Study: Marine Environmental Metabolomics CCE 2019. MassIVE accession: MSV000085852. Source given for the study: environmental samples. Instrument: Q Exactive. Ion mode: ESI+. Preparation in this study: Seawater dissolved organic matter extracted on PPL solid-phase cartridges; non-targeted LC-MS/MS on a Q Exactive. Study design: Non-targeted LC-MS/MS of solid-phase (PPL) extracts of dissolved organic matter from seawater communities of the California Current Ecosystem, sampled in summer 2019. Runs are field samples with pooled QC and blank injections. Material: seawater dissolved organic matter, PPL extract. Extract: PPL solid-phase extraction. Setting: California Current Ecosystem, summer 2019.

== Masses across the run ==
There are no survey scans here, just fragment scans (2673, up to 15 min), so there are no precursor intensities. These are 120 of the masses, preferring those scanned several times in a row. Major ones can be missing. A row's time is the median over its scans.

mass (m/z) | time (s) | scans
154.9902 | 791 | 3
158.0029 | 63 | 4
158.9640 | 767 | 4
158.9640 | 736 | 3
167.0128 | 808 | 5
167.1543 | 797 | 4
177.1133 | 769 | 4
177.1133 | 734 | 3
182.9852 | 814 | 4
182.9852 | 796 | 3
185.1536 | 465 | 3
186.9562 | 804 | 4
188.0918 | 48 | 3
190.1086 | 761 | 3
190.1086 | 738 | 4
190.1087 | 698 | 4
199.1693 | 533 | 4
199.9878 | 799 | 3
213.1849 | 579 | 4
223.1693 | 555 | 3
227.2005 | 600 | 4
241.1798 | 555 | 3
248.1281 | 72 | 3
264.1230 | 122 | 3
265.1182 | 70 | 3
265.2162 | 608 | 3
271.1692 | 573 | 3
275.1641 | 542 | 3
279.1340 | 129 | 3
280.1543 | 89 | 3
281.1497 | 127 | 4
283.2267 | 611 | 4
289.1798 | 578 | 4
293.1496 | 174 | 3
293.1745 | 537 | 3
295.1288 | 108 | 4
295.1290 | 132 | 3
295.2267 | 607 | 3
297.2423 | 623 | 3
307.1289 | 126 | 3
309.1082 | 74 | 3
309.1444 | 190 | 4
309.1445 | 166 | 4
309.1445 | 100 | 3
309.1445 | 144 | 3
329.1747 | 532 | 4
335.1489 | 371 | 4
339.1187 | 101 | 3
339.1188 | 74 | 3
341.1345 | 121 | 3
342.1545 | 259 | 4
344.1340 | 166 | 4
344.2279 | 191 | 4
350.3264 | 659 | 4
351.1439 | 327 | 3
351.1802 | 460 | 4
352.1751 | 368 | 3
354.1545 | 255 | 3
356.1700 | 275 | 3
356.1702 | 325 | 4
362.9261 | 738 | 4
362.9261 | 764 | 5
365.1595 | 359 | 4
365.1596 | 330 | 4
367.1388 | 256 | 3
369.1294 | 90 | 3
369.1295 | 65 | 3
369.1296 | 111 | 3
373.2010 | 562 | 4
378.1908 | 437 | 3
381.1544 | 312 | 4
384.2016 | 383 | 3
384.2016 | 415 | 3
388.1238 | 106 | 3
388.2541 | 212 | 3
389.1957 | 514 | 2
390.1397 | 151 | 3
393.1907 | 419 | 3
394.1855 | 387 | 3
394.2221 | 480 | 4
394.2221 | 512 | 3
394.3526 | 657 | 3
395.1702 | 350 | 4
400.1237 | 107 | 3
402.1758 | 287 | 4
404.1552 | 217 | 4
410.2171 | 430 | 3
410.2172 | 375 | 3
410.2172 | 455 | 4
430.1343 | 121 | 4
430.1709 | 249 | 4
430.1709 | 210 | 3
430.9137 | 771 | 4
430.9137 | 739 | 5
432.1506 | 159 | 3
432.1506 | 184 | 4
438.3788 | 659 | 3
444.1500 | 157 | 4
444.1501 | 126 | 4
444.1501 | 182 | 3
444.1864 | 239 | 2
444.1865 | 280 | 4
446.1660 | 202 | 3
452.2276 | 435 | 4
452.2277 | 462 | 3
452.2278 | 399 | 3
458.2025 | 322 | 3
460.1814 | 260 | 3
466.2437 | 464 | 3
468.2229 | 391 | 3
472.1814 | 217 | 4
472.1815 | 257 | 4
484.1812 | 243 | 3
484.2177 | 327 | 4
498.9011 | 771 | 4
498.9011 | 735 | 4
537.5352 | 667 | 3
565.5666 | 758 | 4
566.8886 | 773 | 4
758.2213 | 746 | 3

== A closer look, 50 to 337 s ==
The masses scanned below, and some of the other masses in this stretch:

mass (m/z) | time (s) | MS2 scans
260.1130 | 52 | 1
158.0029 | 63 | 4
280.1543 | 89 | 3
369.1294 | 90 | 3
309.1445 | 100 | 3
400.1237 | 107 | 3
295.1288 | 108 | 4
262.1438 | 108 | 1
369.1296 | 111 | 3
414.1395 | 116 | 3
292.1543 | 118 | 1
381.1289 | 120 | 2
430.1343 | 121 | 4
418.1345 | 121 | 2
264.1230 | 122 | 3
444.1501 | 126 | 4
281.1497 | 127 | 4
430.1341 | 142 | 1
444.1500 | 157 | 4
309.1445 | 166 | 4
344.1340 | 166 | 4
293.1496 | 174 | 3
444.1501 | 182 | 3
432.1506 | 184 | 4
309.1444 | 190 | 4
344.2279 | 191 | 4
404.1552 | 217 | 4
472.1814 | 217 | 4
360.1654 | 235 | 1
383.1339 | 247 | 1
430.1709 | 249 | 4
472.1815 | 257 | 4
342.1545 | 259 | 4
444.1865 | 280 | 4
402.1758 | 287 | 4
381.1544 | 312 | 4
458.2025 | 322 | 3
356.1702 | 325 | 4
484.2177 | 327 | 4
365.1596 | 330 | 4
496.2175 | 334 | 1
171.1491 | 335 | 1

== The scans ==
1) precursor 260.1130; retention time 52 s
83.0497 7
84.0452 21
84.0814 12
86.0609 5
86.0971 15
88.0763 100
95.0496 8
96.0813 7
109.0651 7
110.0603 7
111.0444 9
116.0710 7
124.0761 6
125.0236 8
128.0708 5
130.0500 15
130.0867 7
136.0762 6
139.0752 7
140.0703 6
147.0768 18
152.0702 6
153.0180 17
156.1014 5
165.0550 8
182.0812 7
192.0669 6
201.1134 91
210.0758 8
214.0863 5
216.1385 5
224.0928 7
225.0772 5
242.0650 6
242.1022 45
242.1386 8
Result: Tentative composition C11H18NO6+. (p = 0.75).
Annotated peaks:
- 83.0497 = C5H7O+
- 84.0452 = C4H6NO+
- 84.0814 = C5H10N+
- 86.0609 = C4H8NO+
- 86.0971 = C5H12N+
- 88.0763 = C4H10NO+
- 95.0496 = C6H7O+
- 96.0813 = C6H10N+
- 109.0651 = C7H9O+
- 110.0603 = C6H8NO+
- 111.0444 = C6H7O2+
- 116.0710 = C5H10NO2+
- 124.0761 = C7H10NO+
- 125.0236 = C6H5O3+
- 128.0708 = C6H10NO2+
- 130.0500 = C5H8NO3+
- 130.0867 = C6H12NO2+
- 136.0762 = C8H10NO+
- 139.0752 = C8H11O2+
- 140.0703 = C7H10NO2+
- 152.0702 = C8H10NO2+
- 165.0550 = C9H9O3+
- 182.0812 = C9H12NO3+ loss of C2H6O3
- 192.0669 = C10H10NO3+
- 201.1134 = C10H17O4+ loss of CHNO2
- 210.0758 = C10H12NO4+
- 224.0928 = C11H14NO4+ loss of 2 H2O
- 225.0772 = C11H13O5+ loss of H2O + NH3
- 242.1022 = C11H16NO5+ loss of H2O

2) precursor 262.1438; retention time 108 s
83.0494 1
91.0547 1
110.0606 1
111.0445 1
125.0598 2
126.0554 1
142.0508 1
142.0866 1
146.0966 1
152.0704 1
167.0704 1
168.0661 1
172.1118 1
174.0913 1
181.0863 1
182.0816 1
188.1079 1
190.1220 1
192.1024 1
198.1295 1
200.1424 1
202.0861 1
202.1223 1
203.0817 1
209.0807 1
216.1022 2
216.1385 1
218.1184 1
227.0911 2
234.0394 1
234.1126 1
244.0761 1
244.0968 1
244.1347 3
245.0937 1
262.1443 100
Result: Ion formula C15H20NO3+; adduct and structure open. (p = 0.99).
Annotated peaks:
- 83.0494 = C5H7O+
- 91.0547 = C7H7+
- 110.0606 = C6H8NO+
- 111.0445 = C6H7O2+
- 125.0598 = C7H9O2+
- 126.0554 = C6H8NO2+
- 142.0508 = C6H8NO3+
- 142.0866 = C7H12NO2+
- 146.0966 = C10H12N+
- 152.0704 = C8H10NO2+
- 167.0704 = C9H11O3+ loss of C6H9N
- 168.0661 = C8H10NO3+ loss of C7H10
- 172.1118 = C12H14N+ loss of C3H6O3
- 174.0913 = C11H12NO+ loss of C4H8O2
- 181.0863 = C10H13O3+ loss of C5H7N
- 182.0816 = C9H12NO3+ loss of C6H8
- 188.1079 = C12H14NO+ loss of C3H6O2
- 192.1024 = C11H14NO2+ loss of C4H6O
- 202.0861 = C12H12NO2+ loss of C3H8O
- 216.1022 = C13H14NO2+ loss of C2H6O
- 216.1385 = C14H18NO+ loss of CH2O2
- 218.1184 = C13H16NO2+ loss of C2H4O
- 234.1126 = C13H16NO3+ loss of C2H4
- 244.1347 = C15H18NO2+ loss of H2O
- 262.1443 = C15H20NO3+ (precursor)

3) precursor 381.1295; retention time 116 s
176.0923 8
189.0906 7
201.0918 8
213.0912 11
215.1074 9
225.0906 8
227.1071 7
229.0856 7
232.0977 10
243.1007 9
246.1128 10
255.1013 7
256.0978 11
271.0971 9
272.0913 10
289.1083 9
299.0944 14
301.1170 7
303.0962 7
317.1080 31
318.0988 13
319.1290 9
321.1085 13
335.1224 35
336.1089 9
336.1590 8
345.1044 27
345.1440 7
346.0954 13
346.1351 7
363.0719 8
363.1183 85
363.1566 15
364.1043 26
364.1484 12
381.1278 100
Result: Mass differences fit NH3 to 364.1043, CH3NO to 336.1089, C2H4O2 to 321.1085.

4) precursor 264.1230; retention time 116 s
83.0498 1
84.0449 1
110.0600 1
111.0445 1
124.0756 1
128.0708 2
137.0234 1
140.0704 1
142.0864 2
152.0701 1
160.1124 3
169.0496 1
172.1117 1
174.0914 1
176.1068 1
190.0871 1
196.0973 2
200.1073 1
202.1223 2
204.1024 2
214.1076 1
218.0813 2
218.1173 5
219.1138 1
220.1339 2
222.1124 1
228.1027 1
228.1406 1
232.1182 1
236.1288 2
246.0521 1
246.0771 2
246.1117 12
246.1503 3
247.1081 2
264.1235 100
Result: Ion formula C14H18NO4+; adduct and structure open.

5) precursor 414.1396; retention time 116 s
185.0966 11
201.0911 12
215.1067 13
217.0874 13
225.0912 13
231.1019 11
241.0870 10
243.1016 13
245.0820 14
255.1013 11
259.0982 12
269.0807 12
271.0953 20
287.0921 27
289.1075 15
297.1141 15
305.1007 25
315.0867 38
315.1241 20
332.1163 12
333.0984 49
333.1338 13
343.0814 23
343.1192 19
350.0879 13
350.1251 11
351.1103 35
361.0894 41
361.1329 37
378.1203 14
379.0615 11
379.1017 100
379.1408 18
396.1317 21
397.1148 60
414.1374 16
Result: Likely formula C18H20O10 ([M+NH4]+, ion C18H24NO10+).

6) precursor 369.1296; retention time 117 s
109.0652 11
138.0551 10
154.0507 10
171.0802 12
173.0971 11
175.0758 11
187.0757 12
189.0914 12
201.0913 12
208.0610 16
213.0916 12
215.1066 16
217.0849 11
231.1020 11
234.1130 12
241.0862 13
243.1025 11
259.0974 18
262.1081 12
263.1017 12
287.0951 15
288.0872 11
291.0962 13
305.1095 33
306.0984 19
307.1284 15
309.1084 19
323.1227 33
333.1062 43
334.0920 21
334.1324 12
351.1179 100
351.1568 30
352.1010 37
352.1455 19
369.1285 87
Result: Ion formula C16H21N2O8+; adduct and structure open. This scan alone may not settle the call.

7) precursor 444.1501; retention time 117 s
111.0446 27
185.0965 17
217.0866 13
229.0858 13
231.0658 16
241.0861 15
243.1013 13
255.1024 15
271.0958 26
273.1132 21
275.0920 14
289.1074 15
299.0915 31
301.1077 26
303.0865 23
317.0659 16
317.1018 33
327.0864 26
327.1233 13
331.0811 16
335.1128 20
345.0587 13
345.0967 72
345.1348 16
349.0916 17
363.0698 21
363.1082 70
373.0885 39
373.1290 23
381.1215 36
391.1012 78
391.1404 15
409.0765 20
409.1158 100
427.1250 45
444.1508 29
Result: Likely formula C19H22O11 ([M+NH4]+, ion C19H26NO11+).

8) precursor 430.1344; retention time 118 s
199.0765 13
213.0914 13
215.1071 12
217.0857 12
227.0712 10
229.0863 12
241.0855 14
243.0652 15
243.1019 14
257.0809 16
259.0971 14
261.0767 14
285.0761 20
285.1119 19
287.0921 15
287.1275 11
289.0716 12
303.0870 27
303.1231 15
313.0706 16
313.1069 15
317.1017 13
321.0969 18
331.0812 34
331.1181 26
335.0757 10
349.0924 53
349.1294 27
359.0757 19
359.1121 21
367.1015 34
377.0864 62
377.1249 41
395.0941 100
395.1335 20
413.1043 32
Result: Likely formula C18H20O11 ([M+NH4]+, ion C18H24NO11+).

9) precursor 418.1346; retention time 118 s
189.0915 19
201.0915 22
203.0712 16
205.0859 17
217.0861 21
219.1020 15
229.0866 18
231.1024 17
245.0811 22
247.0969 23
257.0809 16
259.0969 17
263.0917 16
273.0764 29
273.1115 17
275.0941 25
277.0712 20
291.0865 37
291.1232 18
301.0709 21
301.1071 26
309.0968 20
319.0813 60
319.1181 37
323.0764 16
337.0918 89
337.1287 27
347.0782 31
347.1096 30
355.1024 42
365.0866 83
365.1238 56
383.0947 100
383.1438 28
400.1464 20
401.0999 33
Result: Tentative composition C17H24NO11+. (p = 0.85).
Annotated peaks:
- 189.0915 = C12H13O2+
- 201.0915 = C13H13O2+
- 203.0712 = C12H11O3+
- 205.0859 = C12H13O3+
- 217.0861 = C13H13O3+
- 219.1020 = C13H15O3+
- 229.0866 = C14H13O3+
- 231.1024 = C14H15O3+
- 245.0811 = C14H13O4+
- 247.0969 = C14H15O4+
- 257.0809 = C15H13O4+
- 259.0969 = C15H15O4+
- 263.0917 = C14H15O5+
- 273.0764 = C15H13O5+
- 277.0712 = C14H13O6+
- 291.0865 = C15H15O6+
- 291.1232 = C16H19O5+
- 301.0709 = C16H13O6+
- 319.0813 = C16H15O7+
- 323.0764 = C15H15O8+
- 337.0918 = C16H17O8+
- 347.0782 = C17H15O8+
- 355.1024 = C16H19O9+ loss of CH5NO2

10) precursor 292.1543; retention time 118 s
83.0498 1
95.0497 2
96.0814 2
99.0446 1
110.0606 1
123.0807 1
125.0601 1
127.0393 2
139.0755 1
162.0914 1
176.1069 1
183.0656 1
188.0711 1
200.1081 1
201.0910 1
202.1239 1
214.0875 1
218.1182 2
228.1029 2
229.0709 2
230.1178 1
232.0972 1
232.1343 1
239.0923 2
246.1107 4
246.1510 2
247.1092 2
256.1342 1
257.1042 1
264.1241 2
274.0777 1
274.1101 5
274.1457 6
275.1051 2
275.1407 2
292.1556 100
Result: Likely formula C16H21NO4 ([M+H]+, ion C16H22NO4+). (p = 0.77).
Candidates for C16H21NO4 [M+H]+, with the chance of each:
- 11% 4-cyano-4-(3,4-dimethoxyphenyl)-5-methylhexanoic acid, COc1ccc(C(C#N)(CCC(=O)O)C(C)C)cc1OC
- 4% CCOC(=O)c1c(CC)[nH]c2c(c1=O)C(=O)CC(C)(C)C2
- 85% not listed
Annotated peaks:
- 83.0498 = C5H7O+
- 95.0497 = C6H7O+
- 96.0814 = C6H10N+
- 99.0446 = C5H7O2+
- 110.0606 = C6H8NO+
- 123.0807 = C8H11O+
- 125.0601 = C7H9O2+
- 127.0393 = C6H7O3+
- 139.0755 = C8H11O2+
- 162.0914 = C10H12NO+
- 176.1069 = C11H14NO+
- 183.0656 = C9H11O4+
- 188.0711 = C11H10NO2+
- 200.1081 = C13H14NO+ loss of C3H8O3
- 201.0910 = C13H13O2+ loss of C3H9NO2
- 202.1239 = C13H16NO+ loss of C3H6O3
- 214.0875 = C13H12NO2+
- 218.1182 = C13H16NO2+ loss of C3H6O2
- 228.1029 = C14H14NO2+
- 230.1178 = C14H16NO2+ loss of C2H6O2
- 232.0972 = C13H14NO3+ loss of C3H8O
- 232.1343 = C14H18NO2+ loss of C2H4O2
- 256.1342 = C16H18NO2+ loss of 2 H2O
- 264.1241 = C14H18NO4+ loss of C2H4
- 292.1556 = C16H22NO4+ (precursor)

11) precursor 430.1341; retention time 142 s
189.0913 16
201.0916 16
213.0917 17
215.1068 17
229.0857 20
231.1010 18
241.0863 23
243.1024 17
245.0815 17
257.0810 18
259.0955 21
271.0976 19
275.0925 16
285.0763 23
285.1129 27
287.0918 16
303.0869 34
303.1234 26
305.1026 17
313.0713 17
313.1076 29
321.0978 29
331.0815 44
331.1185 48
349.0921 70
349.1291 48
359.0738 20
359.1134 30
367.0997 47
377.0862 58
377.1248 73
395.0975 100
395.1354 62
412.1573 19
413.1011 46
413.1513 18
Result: Likely formula C18H20O11 ([M+NH4]+, ion C18H24NO11+). (p = 0.96).
Annotated peaks:
- 189.0913 = C12H13O2+
- 201.0916 = C13H13O2+
- 213.0917 = C14H13O2+
- 215.1068 = C14H15O2+
- 241.0863 = C15H13O3+
- 243.1024 = C15H15O3+
- 245.0815 = C14H13O4+
- 257.0810 = C15H13O4+
- 271.0976 = C16H15O4+
- 275.0925 = C15H15O5+
- 285.0763 = C16H13O5+
- 285.1129 = C17H17O4+
- 287.0918 = C16H15O5+
- 303.0869 = C16H15O6+
- 303.1234 = C17H19O5+
- 305.1026 = C16H17O6+
- 313.0713 = C17H13O6+
- 321.0978 = C16H17O7+
- 331.0815 = C17H15O7+
- 349.0921 = C17H17O8+
- 395.0975 = C18H19O10+ loss of H2O + NH3

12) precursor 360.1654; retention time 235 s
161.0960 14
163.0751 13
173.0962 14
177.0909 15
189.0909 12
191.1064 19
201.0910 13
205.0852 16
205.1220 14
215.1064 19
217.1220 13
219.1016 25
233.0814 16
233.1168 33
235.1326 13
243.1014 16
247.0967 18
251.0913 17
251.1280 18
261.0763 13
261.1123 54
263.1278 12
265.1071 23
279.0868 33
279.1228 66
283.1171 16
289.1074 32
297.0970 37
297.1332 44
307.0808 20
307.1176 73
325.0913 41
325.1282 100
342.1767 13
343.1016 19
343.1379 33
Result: Likely formula C16H22O8 ([M+NH4]+, ion C16H26NO8+). (p = 0.99).
Annotated peaks:
- 161.0960 = C11H13O+
- 163.0751 = C10H11O2+
- 177.0909 = C11H13O2+
- 189.0909 = C12H13O2+
- 191.1064 = C12H15O2+
- 201.0910 = C13H13O2+
- 215.1064 = C14H15O2+
- 219.1016 = C13H15O3+
- 233.0814 = C13H13O4+
- 247.0967 = C14H15O4+
- 251.0913 = C13H15O5+
- 251.1280 = C14H19O4+
- 261.0763 = C14H13O5+
- 261.1123 = C15H17O4+
- 263.1278 = C15H19O4+
- 265.1071 = C14H17O5+
- 279.0868 = C14H15O6+
- 279.1228 = C15H19O5+
- 289.1074 = C16H17O5+
- 297.0970 = C14H17O7+
- 325.1282 = C16H21O7+ loss of H2O + NH3

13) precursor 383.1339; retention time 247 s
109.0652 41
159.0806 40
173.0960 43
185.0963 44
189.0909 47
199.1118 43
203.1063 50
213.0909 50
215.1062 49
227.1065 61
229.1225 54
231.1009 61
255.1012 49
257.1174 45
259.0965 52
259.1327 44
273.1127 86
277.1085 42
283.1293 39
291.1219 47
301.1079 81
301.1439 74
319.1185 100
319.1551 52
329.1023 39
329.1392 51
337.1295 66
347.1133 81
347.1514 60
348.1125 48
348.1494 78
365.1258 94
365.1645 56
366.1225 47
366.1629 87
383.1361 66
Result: Likely formula C18H22O9 ([M+H]+, ion C18H23O9+). (p = 0.94).
Annotated peaks:
- 109.0652 = C7H9O+
- 159.0806 = C11H11O+
- 185.0963 = C13H13O+
- 189.0909 = C12H13O2+
- 199.1118 = C14H15O+
- 213.0909 = C14H13O2+
- 227.1065 = C15H15O2+
- 229.1225 = C15H17O2+
- 257.1174 = C16H17O3+
- 259.0965 = C15H15O4+
- 273.1127 = C16H17O4+
- 277.1085 = C15H17O5+
- 301.1079 = C17H17O5+
- 319.1185 = C17H19O6+ loss of CH2O2 + H2O
- 329.1023 = C18H17O6+ loss of 3 H2O
- 337.1295 = C17H21O7+ loss of CH2O2
- 347.1133 = C18H19O7+ loss of 2 H2O
- 383.1361 = C18H23O9+ (precursor)

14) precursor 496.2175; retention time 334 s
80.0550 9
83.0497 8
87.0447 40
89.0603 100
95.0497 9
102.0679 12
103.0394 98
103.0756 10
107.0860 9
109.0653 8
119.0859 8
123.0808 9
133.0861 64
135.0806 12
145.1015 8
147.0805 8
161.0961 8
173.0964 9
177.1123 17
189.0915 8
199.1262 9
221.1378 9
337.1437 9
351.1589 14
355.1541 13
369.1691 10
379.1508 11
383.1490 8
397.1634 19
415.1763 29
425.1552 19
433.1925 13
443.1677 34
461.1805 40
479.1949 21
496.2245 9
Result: Likely formula C24H30O10 ([M+NH4]+, ion C24H34NO10+). (p = 0.94).
Annotated peaks:
- 83.0497 = C5H7O+
- 87.0447 = C4H7O2+
- 89.0603 = C4H9O2+
- 95.0497 = C6H7O+
- 103.0394 = C4H7O3+
- 103.0756 = C5H11O2+
- 107.0860 = C8H11+
- 109.0653 = C7H9O+
- 119.0859 = C9H11+
- 123.0808 = C8H11O+
- 133.0861 = C6H13O3+
- 135.0806 = C9H11O+
- 147.0805 = C10H11O+
- 161.0961 = C11H13O+
- 177.1123 = C8H17O4+
- 189.0915 = C12H13O2+
- 337.1437 = C21H21O4+
- 355.1541 = C21H23O5+
- 383.1490 = C22H23O6+
- 415.1763 = C23H27O7+
- 496.2245 = C24H34NO10+ (precursor)

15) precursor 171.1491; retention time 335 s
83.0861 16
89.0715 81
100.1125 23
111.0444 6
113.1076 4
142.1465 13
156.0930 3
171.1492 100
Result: Likely formula C9H18N2O ([M+H]+, ion C9H19N2O+). (p = 0.97).
Annotated peaks:
- 83.0861 = C6H11+ loss of C3H8N2O
- 89.0715 = C3H9N2O+ loss of C6H10
- 100.1125 = C6H14N+ loss of C3H5NO
- 113.1076 = C6H13N2+ loss of C3H6O
- 171.1492 = C9H19N2O+ (precursor)

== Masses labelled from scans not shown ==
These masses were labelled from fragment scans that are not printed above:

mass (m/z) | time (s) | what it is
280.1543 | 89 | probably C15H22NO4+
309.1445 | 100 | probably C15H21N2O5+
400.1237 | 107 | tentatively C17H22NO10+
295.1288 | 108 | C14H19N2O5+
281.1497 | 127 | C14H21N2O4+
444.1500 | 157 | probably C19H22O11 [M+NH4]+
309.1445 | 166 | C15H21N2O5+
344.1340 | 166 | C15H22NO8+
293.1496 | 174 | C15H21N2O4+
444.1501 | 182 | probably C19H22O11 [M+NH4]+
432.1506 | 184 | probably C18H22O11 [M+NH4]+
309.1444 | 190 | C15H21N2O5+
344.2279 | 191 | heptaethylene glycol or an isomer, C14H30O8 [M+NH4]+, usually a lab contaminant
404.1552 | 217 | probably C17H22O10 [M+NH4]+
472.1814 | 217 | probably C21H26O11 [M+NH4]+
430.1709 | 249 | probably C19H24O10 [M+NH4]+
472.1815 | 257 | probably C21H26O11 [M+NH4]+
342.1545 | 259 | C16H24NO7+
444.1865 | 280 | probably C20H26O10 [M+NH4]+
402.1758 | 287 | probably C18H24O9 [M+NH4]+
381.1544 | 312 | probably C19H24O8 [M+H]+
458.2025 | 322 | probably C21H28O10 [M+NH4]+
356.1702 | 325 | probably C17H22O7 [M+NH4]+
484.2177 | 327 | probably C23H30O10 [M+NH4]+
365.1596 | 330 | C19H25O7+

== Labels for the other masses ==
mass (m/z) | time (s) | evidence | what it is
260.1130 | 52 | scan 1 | tentatively C11H18NO6+
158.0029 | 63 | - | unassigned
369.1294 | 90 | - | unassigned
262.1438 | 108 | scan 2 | C15H20NO3+
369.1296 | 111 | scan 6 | probably C16H21N2O8+
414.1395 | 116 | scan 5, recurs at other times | probably C18H20O10 [M+NH4]+ (perhaps background, or a peak's tail)
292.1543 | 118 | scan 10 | probably C16H21NO4 [M+H]+
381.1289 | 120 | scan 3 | unassigned
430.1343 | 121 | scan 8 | probably C18H20O11 [M+NH4]+
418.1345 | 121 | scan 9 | tentatively C17H24NO11+
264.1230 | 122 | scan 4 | probably C14H18NO4+
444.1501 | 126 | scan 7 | probably C19H22O11 [M+NH4]+
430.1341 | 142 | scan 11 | probably C18H20O11 [M+NH4]+
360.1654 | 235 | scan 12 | probably C16H22O8 [M+NH4]+
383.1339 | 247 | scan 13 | probably C18H22O9 [M+H]+
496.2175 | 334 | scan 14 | probably C24H30O10 [M+NH4]+
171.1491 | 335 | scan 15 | probably C9H18N2O [M+H]+